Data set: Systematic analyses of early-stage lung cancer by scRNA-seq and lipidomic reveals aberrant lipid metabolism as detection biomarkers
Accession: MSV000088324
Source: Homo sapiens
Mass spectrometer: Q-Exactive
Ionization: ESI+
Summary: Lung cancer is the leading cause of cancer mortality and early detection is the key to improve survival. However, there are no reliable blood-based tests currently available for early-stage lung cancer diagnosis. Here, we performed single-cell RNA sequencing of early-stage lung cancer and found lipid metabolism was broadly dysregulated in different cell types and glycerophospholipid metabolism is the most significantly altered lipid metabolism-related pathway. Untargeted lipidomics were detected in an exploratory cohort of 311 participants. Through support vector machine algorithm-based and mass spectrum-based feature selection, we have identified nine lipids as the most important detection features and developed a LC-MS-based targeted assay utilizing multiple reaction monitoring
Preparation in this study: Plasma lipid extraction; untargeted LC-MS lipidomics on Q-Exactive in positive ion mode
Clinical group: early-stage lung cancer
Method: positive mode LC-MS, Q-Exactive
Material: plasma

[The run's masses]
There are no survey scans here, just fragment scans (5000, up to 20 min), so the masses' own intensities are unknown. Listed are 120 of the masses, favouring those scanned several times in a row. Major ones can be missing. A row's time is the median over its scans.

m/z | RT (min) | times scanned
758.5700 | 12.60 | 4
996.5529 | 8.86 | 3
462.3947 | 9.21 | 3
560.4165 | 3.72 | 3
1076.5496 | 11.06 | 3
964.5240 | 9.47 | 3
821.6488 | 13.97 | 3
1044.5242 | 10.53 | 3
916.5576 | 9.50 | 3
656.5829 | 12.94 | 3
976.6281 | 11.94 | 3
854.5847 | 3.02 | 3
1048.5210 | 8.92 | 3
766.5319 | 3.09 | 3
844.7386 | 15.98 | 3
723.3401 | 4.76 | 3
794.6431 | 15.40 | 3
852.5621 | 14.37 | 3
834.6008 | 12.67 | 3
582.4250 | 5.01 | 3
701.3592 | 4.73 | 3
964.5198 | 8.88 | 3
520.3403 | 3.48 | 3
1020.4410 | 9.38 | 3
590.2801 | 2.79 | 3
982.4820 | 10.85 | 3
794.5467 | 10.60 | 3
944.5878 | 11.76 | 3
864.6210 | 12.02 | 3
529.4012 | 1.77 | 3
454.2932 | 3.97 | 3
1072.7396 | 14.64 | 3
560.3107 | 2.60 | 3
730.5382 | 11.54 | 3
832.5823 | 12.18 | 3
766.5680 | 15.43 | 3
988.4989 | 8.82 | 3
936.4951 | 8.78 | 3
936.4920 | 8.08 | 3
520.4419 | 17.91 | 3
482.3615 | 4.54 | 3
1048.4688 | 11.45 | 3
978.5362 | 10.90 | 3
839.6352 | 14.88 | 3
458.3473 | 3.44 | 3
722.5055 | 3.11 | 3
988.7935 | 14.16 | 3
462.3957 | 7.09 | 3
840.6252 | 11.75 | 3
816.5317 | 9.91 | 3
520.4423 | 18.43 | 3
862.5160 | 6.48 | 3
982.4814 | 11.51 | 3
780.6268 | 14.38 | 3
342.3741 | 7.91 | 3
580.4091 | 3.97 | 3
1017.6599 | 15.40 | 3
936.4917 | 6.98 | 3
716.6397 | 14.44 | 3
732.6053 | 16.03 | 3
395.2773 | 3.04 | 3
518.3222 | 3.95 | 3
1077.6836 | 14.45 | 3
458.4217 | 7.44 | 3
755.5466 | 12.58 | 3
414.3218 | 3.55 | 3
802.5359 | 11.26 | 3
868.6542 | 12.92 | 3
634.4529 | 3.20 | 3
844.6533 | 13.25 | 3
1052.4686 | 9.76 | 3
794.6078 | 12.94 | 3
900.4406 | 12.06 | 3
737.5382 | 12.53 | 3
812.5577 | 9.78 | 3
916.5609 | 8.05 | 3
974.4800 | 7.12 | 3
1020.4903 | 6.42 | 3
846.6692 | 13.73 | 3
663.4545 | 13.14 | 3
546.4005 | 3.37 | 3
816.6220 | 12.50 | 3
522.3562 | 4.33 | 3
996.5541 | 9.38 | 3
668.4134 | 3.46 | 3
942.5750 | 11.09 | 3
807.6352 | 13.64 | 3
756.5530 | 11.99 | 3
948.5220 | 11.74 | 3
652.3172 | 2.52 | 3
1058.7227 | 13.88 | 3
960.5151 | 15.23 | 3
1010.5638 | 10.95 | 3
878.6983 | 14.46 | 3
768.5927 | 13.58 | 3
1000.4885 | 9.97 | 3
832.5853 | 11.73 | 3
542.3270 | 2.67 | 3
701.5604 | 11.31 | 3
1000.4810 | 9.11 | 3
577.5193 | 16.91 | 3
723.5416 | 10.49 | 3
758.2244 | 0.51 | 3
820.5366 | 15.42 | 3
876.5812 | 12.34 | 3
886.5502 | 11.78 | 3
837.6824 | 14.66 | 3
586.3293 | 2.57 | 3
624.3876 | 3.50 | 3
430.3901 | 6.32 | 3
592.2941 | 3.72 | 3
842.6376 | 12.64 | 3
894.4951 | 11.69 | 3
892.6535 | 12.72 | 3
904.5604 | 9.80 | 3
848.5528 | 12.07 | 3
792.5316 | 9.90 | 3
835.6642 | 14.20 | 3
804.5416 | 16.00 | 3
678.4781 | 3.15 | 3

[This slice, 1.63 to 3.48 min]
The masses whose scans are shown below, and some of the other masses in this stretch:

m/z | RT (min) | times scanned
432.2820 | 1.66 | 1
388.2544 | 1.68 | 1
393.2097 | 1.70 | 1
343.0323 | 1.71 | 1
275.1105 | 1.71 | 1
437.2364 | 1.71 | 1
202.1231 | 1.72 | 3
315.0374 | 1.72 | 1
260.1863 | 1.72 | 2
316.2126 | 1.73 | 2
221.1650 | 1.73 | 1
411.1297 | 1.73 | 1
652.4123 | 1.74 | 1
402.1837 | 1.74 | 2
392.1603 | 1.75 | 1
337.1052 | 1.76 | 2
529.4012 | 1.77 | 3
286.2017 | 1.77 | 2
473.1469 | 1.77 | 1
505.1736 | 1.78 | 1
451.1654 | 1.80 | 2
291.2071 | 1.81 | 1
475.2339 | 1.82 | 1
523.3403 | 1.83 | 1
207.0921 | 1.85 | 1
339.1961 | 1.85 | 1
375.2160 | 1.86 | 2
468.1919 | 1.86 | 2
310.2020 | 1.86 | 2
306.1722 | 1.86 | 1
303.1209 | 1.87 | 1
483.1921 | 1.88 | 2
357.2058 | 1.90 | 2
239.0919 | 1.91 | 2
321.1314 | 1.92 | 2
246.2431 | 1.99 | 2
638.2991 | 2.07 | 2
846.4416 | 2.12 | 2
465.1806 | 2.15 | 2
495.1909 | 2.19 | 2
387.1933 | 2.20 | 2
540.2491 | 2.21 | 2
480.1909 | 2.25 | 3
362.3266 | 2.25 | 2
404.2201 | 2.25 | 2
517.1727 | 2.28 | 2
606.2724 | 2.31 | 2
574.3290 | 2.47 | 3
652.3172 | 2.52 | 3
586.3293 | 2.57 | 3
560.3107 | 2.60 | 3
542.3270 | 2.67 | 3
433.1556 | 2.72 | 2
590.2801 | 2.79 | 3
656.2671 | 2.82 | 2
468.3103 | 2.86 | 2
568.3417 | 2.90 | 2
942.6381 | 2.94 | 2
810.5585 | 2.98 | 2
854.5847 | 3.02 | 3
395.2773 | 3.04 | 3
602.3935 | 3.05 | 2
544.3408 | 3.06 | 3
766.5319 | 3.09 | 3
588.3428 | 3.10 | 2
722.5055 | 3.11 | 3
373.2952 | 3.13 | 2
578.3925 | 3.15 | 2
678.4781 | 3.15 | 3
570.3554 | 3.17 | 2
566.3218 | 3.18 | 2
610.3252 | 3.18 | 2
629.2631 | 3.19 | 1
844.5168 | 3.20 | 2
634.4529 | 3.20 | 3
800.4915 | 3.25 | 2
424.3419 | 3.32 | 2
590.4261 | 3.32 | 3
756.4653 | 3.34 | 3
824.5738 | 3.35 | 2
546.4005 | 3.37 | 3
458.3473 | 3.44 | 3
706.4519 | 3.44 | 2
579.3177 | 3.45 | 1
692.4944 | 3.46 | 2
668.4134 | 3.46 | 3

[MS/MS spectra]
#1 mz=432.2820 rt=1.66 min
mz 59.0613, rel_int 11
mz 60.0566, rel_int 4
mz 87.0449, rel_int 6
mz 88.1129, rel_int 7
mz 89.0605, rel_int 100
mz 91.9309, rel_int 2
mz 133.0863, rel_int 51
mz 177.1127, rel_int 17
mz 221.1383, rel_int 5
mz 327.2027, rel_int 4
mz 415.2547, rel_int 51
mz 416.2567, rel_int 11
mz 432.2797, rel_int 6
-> Likely Nonaethylene glycol, OCCOCCOCCOCCOCCOCCOCCOCCOCCO (C18H38O10, [M+NH4]+). Likely class: Organooxygen compounds.
Possible structures for C18H38O10 [M+NH4]+ (probability):
  0.86 Nonaethylene glycol, OCCOCCOCCOCCOCCOCCOCCOCCOCCO
  0.14 something else
Assigned peaks:
  m/z 87.0449 C4H7O2+
  m/z 89.0605 C4H9O2+ (piece *CCOCCO)
  m/z 133.0863 C6H13O3+ (piece *CCOCCOCCO)
  m/z 177.1127 C8H17O4+ (piece *CCOCCOCCOCCO)
  m/z 221.1383 C10H21O5+ (piece *CCOCCOCCOCCOCCO)
  m/z 327.2027 C14H31O8+ (piece *OCCOCCOCCOCCOCCOCCOCCO)
  m/z 415.2547 C18H39O10+ (NH3 lost)
  m/z 432.2797 C18H42NO10+ (precursor)

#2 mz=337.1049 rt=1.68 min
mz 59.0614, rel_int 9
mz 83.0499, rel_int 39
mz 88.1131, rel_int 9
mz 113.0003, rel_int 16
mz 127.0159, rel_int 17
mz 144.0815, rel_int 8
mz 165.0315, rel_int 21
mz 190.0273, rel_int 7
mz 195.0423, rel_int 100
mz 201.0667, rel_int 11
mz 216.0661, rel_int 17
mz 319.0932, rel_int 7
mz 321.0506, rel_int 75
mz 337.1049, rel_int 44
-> Likely formula C15H22O6 ([M+K]+, ion C15H22KO6+). Another ion of the same compound would help confirm this.
Assigned peaks:
  m/z 83.0499 C5H7O+
  m/z 113.0003 C3H6KO2+
  m/z 127.0159 C4H8KO2+
  m/z 165.0315 C7H10KO2+ (C8H12O4 lost)
  m/z 195.0423 C8H12KO3+ (C7H10O3 lost)
  m/z 337.1049 C15H22KO6+ (precursor)

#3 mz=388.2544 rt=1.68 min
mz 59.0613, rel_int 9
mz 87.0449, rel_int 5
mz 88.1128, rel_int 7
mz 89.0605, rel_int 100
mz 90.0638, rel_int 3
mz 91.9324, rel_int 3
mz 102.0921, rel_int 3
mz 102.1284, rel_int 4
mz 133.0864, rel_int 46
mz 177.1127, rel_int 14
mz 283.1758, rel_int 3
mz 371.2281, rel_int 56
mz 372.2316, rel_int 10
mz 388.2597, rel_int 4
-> [M+NH4]+ of C16H34O9: Octaethylene glycol, OCCOCCOCCOCCOCCOCCOCCOCCO. Likely class: Organooxygen compounds.
Possible structures for C16H34O9 [M+NH4]+ (probability):
  0.90 Octaethylene glycol, OCCOCCOCCOCCOCCOCCOCCOCCO
  0.10 something else
Assigned peaks:
  m/z 87.0449 C4H7O2+
  m/z 89.0605 C4H9O2+ (piece *CCOCCO)
  m/z 133.0864 C6H13O3+ (piece *CCOCCOCCO)
  m/z 177.1127 C8H17O4+ (piece *CCOCCOCCOCCO)
  m/z 371.2281 C16H35O9+ (NH3 lost)
  m/z 388.2597 C16H38NO9+ (precursor)

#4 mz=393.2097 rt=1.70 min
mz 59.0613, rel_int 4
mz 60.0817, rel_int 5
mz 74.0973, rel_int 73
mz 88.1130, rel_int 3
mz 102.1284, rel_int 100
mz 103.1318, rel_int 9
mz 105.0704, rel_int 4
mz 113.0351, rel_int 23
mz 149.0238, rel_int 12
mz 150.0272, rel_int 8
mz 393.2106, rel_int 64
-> Comes out with scan 3, and the two masses fit one molecule, C16H34O9, as [M+NH4]+ there and [M+Na]+ here. That would make the ion C16H34NaO9+.

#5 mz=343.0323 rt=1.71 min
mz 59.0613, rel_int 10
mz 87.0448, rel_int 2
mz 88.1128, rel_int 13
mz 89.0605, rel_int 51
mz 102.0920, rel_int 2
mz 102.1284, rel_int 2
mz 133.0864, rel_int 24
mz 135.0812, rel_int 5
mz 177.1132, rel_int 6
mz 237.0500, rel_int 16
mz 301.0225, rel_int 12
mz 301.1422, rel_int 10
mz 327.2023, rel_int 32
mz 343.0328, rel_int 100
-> Losses from the precursor: C2H2O to 301.0225. Fragments with one fitting formula: 89.0605 C4H9O2+, 88.1128 C5H14N+, 59.0613 C2H7N2+. Formula: undetermined. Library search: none.

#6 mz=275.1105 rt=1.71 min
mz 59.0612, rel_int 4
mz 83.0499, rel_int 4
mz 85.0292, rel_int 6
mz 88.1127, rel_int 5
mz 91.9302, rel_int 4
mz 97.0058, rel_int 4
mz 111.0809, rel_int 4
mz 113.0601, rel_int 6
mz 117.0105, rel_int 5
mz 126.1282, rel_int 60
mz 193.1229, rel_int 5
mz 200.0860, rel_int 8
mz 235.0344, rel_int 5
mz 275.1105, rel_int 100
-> Fragments with one fitting formula: 88.1127 C5H14N+, 85.0292 C4H5O2+, 59.0612 C2H7N2+. Formula: undetermined. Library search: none.

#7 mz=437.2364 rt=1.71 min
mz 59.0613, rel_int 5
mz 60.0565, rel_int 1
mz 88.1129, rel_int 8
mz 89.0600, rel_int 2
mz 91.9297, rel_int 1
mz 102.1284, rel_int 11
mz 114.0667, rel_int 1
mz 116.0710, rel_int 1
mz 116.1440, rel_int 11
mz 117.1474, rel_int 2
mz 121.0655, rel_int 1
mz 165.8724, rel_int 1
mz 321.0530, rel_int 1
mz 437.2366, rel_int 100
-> Comes out with scan 1, and the two masses fit one molecule, C18H38O10, as [M+NH4]+ there and [M+Na]+ here. Going by this scan only: Fragments with one fitting formula: 116.1440 C7H18N+, 116.0710 C5H10NO2+, 102.1284 C6H16N+, 89.0600 C4H9O2+, 88.1129 C5H14N+, 59.0613 C2H7N2+. Formula: undetermined. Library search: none.

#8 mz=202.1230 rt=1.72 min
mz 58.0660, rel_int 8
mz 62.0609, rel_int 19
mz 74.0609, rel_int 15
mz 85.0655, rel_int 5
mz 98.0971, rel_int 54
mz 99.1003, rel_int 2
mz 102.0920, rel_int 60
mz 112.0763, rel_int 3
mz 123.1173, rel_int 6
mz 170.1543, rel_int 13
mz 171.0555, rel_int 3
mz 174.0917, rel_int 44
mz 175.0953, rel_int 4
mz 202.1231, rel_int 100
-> Likely formula C13H15NO ([M+H]+, ion C13H16NO+). This scan alone may not settle the call.
Possible structures for C13H15NO [M+H]+ (probability):
  0.41 6-ethoxy-2,4-dimethylquinoline, CCOc1ccc2nc(C)cc(C)c2c1
  0.59 something else
Assigned peaks:
  m/z 58.0660 C3H8N+ (C10H8O lost)
  m/z 62.0609 C2H8NO+ (C11H8 lost)
  m/z 74.0609 C3H8NO+ (C10H8 lost)
  m/z 85.0655 C5H9O+ (C8H7N lost)
  m/z 98.0971 C6H12N+ (C7H4O lost)
  m/z 102.0920 C5H12NO+ (C8H4 lost)
  m/z 112.0763 C6H10NO+ (C7H6 lost)
  m/z 174.0917 C11H12NO+ (C2H4 lost)
  m/z 202.1231 C13H16NO+ (precursor)

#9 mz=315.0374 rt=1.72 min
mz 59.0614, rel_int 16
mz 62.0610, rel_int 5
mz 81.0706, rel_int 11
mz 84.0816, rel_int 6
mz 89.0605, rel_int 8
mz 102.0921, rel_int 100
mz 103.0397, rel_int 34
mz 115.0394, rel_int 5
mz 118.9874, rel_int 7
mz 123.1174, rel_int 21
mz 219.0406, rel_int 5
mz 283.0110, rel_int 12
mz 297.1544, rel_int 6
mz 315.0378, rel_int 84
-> Tentative composition C7H18NaO8P2+.

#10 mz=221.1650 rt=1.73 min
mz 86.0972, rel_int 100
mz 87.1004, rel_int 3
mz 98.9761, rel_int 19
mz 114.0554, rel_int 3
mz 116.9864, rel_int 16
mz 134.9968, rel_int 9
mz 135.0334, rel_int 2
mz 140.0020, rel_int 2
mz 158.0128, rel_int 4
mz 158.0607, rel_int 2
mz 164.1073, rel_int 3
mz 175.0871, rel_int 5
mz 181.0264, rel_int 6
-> Likely prilocaine, CCCNC(C)C(=O)Nc1ccccc1C (C13H20N2O, [M+H]+).
Possible structures for C13H20N2O [M+H]+ (probability):
  0.84 prilocaine, CCCNC(C)C(=O)Nc1ccccc1C
  0.05 2-(diethylamino)-N-(2-methylphenyl)acetamide, CCN(CC)CC(=O)Nc1ccccc1C
  0.11 something else
Assigned peaks:
  m/z 86.0972 C5H12N+ (piece *C(C)NCCC)

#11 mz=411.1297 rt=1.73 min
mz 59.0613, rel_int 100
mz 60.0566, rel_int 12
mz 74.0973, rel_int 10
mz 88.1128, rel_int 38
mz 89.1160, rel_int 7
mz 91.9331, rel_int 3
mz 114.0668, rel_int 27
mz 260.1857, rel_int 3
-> Fragments with one fitting formula: 88.1128 C5H14N+, 74.0973 C4H12N+, 59.0613 C2H7N2+. Formula: undetermined. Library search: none.

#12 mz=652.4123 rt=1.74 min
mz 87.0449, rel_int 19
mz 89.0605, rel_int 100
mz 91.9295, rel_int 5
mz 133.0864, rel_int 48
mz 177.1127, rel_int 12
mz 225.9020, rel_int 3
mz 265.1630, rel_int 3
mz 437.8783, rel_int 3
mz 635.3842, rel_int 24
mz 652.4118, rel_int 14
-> Likely HO-PEG14-OH, OCCOCCOCCOCCOCCOCCOCCOCCOCCOCCOCCOCCOCCOCCO (C28H58O15, [M+NH4]+).
Possible structures for C28H58O15 [M+NH4]+ (probability):
  0.84 HO-PEG14-OH, OCCOCCOCCOCCOCCOCCOCCOCCOCCOCCOCCOCCOCCOCCO
  0.16 something else
Assigned peaks:
  m/z 87.0449 C4H7O2+
  m/z 89.0605 C4H9O2+ (piece *CCOCCO)
  m/z 133.0864 C6H13O3+ (piece *CCOCCOCCO)
  m/z 177.1127 C8H17O4+ (piece *CCOCCOCCOCCO)
  m/z 652.4118 C28H62NO15+ (precursor)

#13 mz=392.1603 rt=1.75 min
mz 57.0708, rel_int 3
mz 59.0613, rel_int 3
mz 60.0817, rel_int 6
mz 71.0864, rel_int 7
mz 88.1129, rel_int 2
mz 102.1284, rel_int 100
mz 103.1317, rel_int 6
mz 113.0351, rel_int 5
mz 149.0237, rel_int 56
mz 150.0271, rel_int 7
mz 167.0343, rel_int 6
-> Likely formula C21H26ClNO4 ([M+H]+, ion C21H27ClNO4+). This scan alone may not settle the call.
Possible structures for C21H26ClNO4 [M+H]+ (probability):
  0.12 COc1cc(Cl)c(CC2c3cc(OC)c(OC)cc3CCN2C)cc1OC
  0.03 COc1cc2c(cc1OC)C(Cc1ccc(OC)c(OC)c1Cl)N(C)CC2 (in silico)
  0.85 something else
Assigned peaks:
  m/z 60.0817 C3H10N+
  m/z 71.0864 C5H11+
  m/z 102.1284 C6H16N+
  m/z 149.0237 C8H5O3+
  m/z 167.0343 C8H7O4+

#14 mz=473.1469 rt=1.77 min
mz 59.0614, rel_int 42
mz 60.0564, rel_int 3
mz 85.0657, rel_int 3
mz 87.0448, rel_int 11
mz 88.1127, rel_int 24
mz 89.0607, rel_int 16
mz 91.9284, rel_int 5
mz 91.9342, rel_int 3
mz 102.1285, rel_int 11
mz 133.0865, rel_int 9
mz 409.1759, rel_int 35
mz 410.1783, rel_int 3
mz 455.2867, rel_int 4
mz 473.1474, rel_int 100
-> Fragments with one fitting formula: 102.1285 C6H16N+, 89.0607 C4H9O2+, 88.1127 C5H14N+, 87.0448 C4H7O2+, 85.0657 C5H9O+, 59.0614 C2H7N2+. Candidate ion formulas, none certain: C16H31N2O10P2+ 0.08; C21H27N2NaO7P+ 0.08. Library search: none.

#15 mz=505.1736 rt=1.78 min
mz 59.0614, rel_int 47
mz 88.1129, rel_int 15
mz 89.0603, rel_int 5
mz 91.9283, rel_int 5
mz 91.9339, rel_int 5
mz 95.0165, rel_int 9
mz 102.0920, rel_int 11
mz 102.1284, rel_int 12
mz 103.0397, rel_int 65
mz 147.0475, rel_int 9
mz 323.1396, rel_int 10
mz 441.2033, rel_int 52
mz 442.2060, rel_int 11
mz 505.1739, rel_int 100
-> Fragments with one fitting formula: 103.0397 C4H7O3+, 102.1284 C6H16N+, 89.0603 C4H9O2+, 88.1129 C5H14N+, 59.0614 C2H7N2+. Formula: undetermined. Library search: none.

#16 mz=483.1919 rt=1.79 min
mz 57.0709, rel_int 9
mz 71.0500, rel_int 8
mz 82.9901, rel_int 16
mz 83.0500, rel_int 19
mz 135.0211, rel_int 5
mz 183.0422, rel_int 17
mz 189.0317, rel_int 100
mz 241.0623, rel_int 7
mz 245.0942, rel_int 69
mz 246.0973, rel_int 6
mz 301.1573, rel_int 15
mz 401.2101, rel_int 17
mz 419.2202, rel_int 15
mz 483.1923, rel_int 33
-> Reads as metal adduct ion.

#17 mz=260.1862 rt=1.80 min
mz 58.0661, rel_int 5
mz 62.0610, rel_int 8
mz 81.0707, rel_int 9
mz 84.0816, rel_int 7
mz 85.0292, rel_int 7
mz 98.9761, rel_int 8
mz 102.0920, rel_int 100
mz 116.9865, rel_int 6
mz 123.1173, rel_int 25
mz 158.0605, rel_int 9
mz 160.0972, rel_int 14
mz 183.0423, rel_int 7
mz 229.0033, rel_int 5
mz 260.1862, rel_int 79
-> Tentative composition C13H26NO4+.
Assigned peaks:
  m/z 58.0661 C3H8N+
  m/z 62.0610 C2H8NO+ (C11H18O3 lost)
  m/z 81.0707 C6H9+ (C7H17NO4 lost)
  m/z 84.0816 C5H10N+ (C8H16O4 lost)
  m/z 85.0292 C4H5O2+ (C9H21NO2 lost)
  m/z 102.0920 C5H12NO+ (C8H14O3 lost)
  m/z 123.1173 C9H15+ (C4H11NO4 lost)
  m/z 160.0972 C7H14NO3+ (C6H12O lost)
  m/z 260.1862 C13H26NO4+ (precursor)

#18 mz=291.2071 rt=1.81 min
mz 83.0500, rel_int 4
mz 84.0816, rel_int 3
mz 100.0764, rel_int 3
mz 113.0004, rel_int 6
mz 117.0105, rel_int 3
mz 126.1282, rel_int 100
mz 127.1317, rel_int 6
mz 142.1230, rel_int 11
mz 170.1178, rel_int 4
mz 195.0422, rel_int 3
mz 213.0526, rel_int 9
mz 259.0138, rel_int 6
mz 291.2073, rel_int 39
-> Likely formula C17H26N2O2 ([M+H]+, ion C17H27N2O2+).
Assigned peaks:
  m/z 126.1282 C8H16N+ (C9H11NO2 lost)
  m/z 142.1230 C8H16NO+ (C9H11NO lost)
  m/z 291.2073 C17H27N2O2+ (precursor)

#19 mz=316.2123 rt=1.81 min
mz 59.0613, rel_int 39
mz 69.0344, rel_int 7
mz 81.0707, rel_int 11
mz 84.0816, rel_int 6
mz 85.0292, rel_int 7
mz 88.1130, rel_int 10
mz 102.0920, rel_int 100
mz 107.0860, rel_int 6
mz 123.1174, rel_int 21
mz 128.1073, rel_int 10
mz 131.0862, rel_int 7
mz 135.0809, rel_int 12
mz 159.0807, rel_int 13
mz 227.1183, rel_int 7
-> Tentative composition C16H30NO5+. This scan alone may not settle the call.
Assigned peaks:
  m/z 69.0344 C4H5O+
  m/z 81.0707 C6H9+
  m/z 84.0816 C5H10N+
  m/z 85.0292 C4H5O2+
  m/z 88.1130 C5H14N+
  m/z 102.0920 C5H12NO+
  m/z 107.0860 C8H11+
  m/z 123.1174 C9H15+ (C7H15NO5 lost)
  m/z 128.1073 C7H14NO+ (C9H16O4 lost)
  m/z 131.0862 C10H11+
  m/z 135.0809 C9H11O+
  m/z 159.0807 C11H11O+

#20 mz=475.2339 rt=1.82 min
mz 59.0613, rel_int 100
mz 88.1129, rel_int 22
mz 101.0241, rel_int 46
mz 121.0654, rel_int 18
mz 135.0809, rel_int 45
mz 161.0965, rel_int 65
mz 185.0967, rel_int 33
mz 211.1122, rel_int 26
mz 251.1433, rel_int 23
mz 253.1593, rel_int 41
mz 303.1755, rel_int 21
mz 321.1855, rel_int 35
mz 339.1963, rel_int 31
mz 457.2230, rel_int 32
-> Tentatively Methylprednisolone hemisuccinate, CC1CC2C(C(O)CC3(C)C2CCC3(O)C(=O)COC(=O)CCC(=O)O)C2(C)C=CC(=O)C=C12 (C26H34O8, [M+H]+). Likely class: Steroids and steroid derivatives.
Possible structures for C26H34O8 [M+H]+ (probability):
  0.55 Methylprednisolone hemisuccinate, CC1CC2C(C(O)CC3(C)C2CCC3(O)C(=O)COC(=O)CCC(=O)O)C2(C)C=CC(=O)C=C12
  0.10 CC1CC2C(C(OC(=O)CCC(=O)O)CC3(C)C2CCC3(O)C(=O)CO)C2(C)C=CC(=O)C=C12
  0.09 CC1CC2C(C(O)CC3(C)C2CCC3(OC(=O)CCC(=O)O)C(=O)CO)C2(C)C=CC(=O)C=C12
  0.04 CC1=CC(=O)C=C2CCC3C(C(O)CC4(C)C3CCC4(O)C(=O)COC(=O)CCC(=O)O)C12C
  0.22 something else
Assigned peaks:
  m/z 101.0241 C4H5O3+
  m/z 121.0654 C8H9O+
  m/z 135.0809 C9H11O+
  m/z 161.0965 C11H13O+
  m/z 185.0967 C13H13O+
  m/z 211.1122 C15H15O+
  m/z 251.1433 C18H19O+
  m/z 253.1593 C18H21O+
  m/z 321.1855 C22H25O2+ (C4H10O6 lost)
  m/z 339.1963 C22H27O3+ (C4H8O5 lost)
  m/z 457.2230 C26H33O7+ (H2O lost)

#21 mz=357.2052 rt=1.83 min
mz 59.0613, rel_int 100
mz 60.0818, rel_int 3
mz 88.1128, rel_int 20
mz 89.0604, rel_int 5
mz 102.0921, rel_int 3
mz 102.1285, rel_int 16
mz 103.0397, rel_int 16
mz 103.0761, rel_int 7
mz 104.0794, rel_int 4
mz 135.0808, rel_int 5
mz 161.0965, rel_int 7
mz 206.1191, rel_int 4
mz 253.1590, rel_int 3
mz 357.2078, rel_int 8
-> Tentative composition C22H29O4+. Another ion of the same compound would help confirm this. Much of the strong signal is not assigned to this ion.

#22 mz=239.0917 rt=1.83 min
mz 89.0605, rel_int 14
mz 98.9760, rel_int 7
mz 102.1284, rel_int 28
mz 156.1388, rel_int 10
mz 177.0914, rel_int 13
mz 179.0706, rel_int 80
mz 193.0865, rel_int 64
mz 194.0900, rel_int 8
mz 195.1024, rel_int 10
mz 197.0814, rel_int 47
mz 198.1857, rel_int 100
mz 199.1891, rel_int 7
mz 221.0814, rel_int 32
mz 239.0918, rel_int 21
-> Likely formula C12H14O5 ([M+H]+, ion C12H15O5+).
Assigned peaks:
  m/z 89.0605 C4H9O2+ (C8H6O3 lost)
  m/z 177.0914 C11H13O2+ (CH2O3 lost)
  m/z 179.0706 C10H11O3+ (C2H4O2 lost)
  m/z 193.0865 C11H13O3+ (CH2O2 lost)
  m/z 195.1024 C11H15O3+ (CO2 lost)
  m/z 197.0814 C10H13O4+ (C2H2O lost)
  m/z 221.0814 C12H13O4+ (H2O lost)
  m/z 239.0918 C12H15O5+ (precursor)

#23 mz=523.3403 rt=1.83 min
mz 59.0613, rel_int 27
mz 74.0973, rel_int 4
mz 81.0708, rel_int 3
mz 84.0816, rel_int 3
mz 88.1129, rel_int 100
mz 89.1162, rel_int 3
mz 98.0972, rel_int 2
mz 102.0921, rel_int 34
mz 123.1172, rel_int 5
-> Fragments with one fitting formula: 88.1129 C5H14N+, 59.0613 C2H7N2+. Candidate ion formulas, none certain: C28H47N2O7+ 0.12. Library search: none.

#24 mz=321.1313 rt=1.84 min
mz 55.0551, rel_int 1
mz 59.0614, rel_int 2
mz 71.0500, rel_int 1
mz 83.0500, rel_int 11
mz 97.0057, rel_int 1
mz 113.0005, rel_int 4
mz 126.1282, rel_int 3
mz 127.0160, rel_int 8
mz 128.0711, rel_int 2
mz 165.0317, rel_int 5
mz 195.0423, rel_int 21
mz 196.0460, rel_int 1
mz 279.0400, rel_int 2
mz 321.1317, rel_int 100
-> Likely formula C15H22O6 ([M+Na]+, ion C15H22NaO6+). Another ion of the same compound would help confirm this.
Assigned peaks:
  m/z 55.0551 C4H7+
  m/z 71.0500 C4H7O+
  m/z 83.0500 C5H7O+
  m/z 127.0160 C7H4NaO+ (C8H18O5 lost)
  m/z 321.1317 C15H22NaO6+ (precursor)

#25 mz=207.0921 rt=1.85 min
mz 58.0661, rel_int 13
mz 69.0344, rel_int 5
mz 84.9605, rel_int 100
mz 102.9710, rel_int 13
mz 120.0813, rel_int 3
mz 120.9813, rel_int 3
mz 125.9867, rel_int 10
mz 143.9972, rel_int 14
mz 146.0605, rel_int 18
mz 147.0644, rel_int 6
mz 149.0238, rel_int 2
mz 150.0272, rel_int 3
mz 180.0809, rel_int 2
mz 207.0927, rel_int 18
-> Probably not a sample metabolite as such: calcium adduct ion, CaC8H18NONa+.

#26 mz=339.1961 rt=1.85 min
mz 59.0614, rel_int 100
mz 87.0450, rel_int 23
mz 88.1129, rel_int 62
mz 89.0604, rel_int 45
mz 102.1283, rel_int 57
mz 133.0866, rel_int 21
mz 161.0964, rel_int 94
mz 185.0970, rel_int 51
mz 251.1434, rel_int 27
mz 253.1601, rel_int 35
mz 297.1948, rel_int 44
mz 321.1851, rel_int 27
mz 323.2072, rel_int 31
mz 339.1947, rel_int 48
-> The ion is C22H27O3+.
Possible structures (probability):
  0.28 methylprednisolone, CC1CC2C(C(O)CC3(C)C2CCC3(O)C(=O)CO)C2(C)C=CC(=O)C=C12 as [M+H-2H2O]+
  0.10 CC(=O)C1(O)CCC2C3C=C(C)C4=CC(=O)C=CC4(C)C3C(O)CC21C as [M+H-H2O]+
  0.08 CC1=CC2(C)C(=CC1=O)CCC1C2=CCC2(C)C1CCC2(O)C(=O)CO as [M+H-H2O]+
  0.07 CC1=CC(=O)C=C2CCC3C(=CCC4(C)C3CCC4(O)C(=O)CO)C12C as [M+H-H2O]+
  0.07 CC1=CC(=O)C=C2CCC3C(C(O)CC4(C)C3CCC4(O)C(=O)CO)C12C as [M+H-2H2O]+
  0.40 something else
Assigned peaks:
  m/z 87.0450 C4H7O2+
  m/z 161.0964 C11H13O+ (C11H14O2 lost)
  m/z 185.0970 C13H13O+ (C9H14O2 lost)
  m/z 251.1434 C18H19O+ (C4H8O2 lost)
  m/z 253.1601 C18H21O+ (C4H6O2 lost)
  m/z 321.1851 C22H25O2+ (H2O lost)
  m/z 339.1947 C22H27O3+ (precursor)

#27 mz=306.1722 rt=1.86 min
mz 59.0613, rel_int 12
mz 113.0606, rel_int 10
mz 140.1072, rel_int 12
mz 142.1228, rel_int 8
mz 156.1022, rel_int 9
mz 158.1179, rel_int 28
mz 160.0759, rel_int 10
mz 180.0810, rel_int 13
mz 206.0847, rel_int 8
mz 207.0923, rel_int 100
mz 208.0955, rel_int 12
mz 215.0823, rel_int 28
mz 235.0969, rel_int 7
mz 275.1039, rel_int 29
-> Tentative composition C18H20N5+. This scan alone may not settle the call.
Assigned peaks:
  m/z 59.0613 C2H7N2+
  m/z 160.0759 C8H8N4+•
  m/z 180.0810 C13H10N+ (C5H10N4 lost)
  m/z 207.0923 C14H11N2+ (C4H9N3 lost)

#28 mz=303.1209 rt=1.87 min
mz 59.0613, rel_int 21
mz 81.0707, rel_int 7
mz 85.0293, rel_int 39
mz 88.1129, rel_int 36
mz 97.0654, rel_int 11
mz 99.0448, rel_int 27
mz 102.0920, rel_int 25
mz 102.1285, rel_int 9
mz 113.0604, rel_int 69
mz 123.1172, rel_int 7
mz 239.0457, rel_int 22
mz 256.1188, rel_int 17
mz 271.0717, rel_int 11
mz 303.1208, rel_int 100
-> Fragments with one fitting formula: 123.1172 C9H15+, 102.1285 C6H16N+, 88.1129 C5H14N+, 85.0293 C4H5O2+, 81.0707 C6H9+, 59.0613 C2H7N2+. Formula: undetermined. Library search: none.

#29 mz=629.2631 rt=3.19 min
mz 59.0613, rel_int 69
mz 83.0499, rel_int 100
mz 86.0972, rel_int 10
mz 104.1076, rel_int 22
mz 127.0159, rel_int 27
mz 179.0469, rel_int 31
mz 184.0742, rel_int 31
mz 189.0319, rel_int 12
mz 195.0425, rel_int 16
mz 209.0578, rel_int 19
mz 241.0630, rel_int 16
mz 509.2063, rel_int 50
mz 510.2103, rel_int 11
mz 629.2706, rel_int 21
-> Fragments with one fitting formula: 104.1076 C5H14NO+, 86.0972 C5H12N+, 83.0499 C5H7O+, 59.0613 C2H7N2+. Formula: undetermined. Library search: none.

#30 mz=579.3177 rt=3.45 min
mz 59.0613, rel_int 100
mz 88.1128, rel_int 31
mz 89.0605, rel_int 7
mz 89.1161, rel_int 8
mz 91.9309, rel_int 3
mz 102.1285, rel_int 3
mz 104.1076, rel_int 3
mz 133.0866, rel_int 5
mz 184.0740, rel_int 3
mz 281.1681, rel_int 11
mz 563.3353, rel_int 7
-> Fragments with one fitting formula: 89.0605 C4H9O2+, 88.1128 C5H14N+, 59.0613 C2H7N2+. Formula: undetermined. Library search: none.

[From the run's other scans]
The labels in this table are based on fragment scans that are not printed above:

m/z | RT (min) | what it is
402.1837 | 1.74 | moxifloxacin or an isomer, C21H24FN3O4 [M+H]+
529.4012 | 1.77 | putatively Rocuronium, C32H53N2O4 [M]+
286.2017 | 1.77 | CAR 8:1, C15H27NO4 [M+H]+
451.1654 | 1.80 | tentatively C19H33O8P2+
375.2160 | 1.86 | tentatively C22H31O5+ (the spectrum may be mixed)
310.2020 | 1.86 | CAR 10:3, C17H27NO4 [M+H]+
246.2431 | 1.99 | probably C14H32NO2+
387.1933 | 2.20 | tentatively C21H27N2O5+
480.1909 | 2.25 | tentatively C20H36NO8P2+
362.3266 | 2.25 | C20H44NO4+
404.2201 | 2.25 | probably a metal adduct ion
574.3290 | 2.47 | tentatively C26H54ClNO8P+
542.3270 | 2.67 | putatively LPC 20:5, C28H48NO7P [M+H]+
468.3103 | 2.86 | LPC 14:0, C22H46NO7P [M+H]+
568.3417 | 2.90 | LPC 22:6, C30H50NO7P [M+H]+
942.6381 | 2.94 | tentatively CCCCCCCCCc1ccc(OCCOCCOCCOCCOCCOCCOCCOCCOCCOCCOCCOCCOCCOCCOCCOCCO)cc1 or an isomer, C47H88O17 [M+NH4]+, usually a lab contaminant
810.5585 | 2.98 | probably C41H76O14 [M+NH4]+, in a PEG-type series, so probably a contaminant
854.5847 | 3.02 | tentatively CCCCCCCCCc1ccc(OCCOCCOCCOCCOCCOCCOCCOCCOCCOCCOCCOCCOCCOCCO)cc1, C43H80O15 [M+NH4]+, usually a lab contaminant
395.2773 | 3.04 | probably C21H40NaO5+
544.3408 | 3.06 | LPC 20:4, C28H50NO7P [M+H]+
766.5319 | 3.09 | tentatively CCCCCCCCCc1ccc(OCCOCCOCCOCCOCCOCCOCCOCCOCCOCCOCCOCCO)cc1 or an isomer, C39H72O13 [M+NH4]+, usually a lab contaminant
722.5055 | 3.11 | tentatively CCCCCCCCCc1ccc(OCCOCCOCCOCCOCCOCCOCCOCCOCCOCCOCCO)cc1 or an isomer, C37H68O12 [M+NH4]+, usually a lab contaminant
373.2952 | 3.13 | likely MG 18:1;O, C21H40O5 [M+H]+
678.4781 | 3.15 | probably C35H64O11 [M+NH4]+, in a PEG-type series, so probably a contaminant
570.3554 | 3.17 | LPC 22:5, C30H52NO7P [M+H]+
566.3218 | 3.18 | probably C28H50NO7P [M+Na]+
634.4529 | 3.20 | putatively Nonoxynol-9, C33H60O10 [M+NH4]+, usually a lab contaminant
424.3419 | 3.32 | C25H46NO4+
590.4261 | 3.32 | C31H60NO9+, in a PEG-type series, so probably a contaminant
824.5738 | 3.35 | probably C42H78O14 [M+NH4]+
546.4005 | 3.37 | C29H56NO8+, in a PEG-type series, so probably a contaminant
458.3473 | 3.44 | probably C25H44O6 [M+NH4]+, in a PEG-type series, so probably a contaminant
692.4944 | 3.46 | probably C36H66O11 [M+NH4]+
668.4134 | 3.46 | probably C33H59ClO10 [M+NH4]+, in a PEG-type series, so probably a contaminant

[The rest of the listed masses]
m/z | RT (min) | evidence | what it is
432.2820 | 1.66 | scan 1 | likely Nonaethylene glycol, C18H38O10 [M+NH4]+, usually a lab contaminant
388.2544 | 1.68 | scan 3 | Octaethylene glycol, C16H34O9 [M+NH4]+, usually a lab contaminant
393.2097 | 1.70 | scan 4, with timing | probably [M+Na]+ of the molecule that gives 388.2544 (Octaethylene glycol), usually a lab contaminant
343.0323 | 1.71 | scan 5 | not assigned
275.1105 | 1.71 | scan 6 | not assigned
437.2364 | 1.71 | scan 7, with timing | probably [M+Na]+ of the molecule that gives 432.2820 (likely Nonaethylene glycol), usually a lab contaminant
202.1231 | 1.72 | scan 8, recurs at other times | probably C13H15NO [M+H]+ (perhaps background, or a peak's tail)
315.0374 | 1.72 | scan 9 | tentatively C7H18NaO8P2+
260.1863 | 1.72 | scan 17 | tentatively C13H26NO4+
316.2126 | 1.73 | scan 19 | tentatively C16H30NO5+
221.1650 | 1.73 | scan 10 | likely prilocaine, C13H20N2O [M+H]+
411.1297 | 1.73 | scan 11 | not assigned
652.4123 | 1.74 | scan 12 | likely HO-PEG14-OH, C28H58O15 [M+NH4]+, usually a lab contaminant
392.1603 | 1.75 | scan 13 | probably C21H26ClNO4 [M+H]+
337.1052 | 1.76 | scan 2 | probably C15H22O6 [M+K]+
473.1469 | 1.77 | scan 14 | not assigned
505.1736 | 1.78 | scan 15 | not assigned
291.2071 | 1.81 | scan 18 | probably C17H26N2O2 [M+H]+
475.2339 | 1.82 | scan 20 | tentatively Methylprednisolone hemisuccinate, C26H34O8 [M+H]+
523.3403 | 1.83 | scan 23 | not assigned
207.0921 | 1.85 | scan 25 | probably a calcium adduct ion
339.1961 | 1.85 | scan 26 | C22H27O3+
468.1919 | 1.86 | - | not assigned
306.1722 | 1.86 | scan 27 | tentatively C18H20N5+
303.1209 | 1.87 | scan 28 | not assigned
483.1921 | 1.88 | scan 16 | probably a metal adduct ion
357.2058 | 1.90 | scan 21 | tentatively C22H29O4+ (the spectrum may be mixed)
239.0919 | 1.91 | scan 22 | probably C12H14O5 [M+H]+
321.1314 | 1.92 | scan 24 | probably C15H22O6 [M+Na]+
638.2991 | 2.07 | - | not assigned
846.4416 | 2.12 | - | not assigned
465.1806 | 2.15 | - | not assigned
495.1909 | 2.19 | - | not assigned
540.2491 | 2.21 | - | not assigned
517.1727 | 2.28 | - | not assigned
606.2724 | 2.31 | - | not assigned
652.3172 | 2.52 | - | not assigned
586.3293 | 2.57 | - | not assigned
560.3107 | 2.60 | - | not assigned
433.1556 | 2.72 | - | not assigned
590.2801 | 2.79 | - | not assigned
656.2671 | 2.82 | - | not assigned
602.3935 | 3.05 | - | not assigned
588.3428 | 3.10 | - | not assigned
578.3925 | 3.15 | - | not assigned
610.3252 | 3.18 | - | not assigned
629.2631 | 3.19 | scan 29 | not assigned
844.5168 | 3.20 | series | probably a PEG-type polymer or detergent, in a series with steps of C2H4O
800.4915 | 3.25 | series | probably a PEG-type polymer or detergent, in a series with steps of C2H4O
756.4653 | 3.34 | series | probably a PEG-type polymer or detergent, in a series with steps of C2H4O
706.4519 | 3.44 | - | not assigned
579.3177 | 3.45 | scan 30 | not assigned

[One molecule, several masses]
- At 1.66 min, 2 masses probably come from one molecule, likely Nonaethylene glycol (C18H38O10), usually a lab contaminant: 432.2820 [M+NH4]+ and 437.2364 [M+Na]+.
- At 1.68 min, 2 masses probably come from one molecule, Octaethylene glycol (C16H34O9), usually a lab contaminant: 388.2544 [M+NH4]+ and 393.2097 [M+Na]+.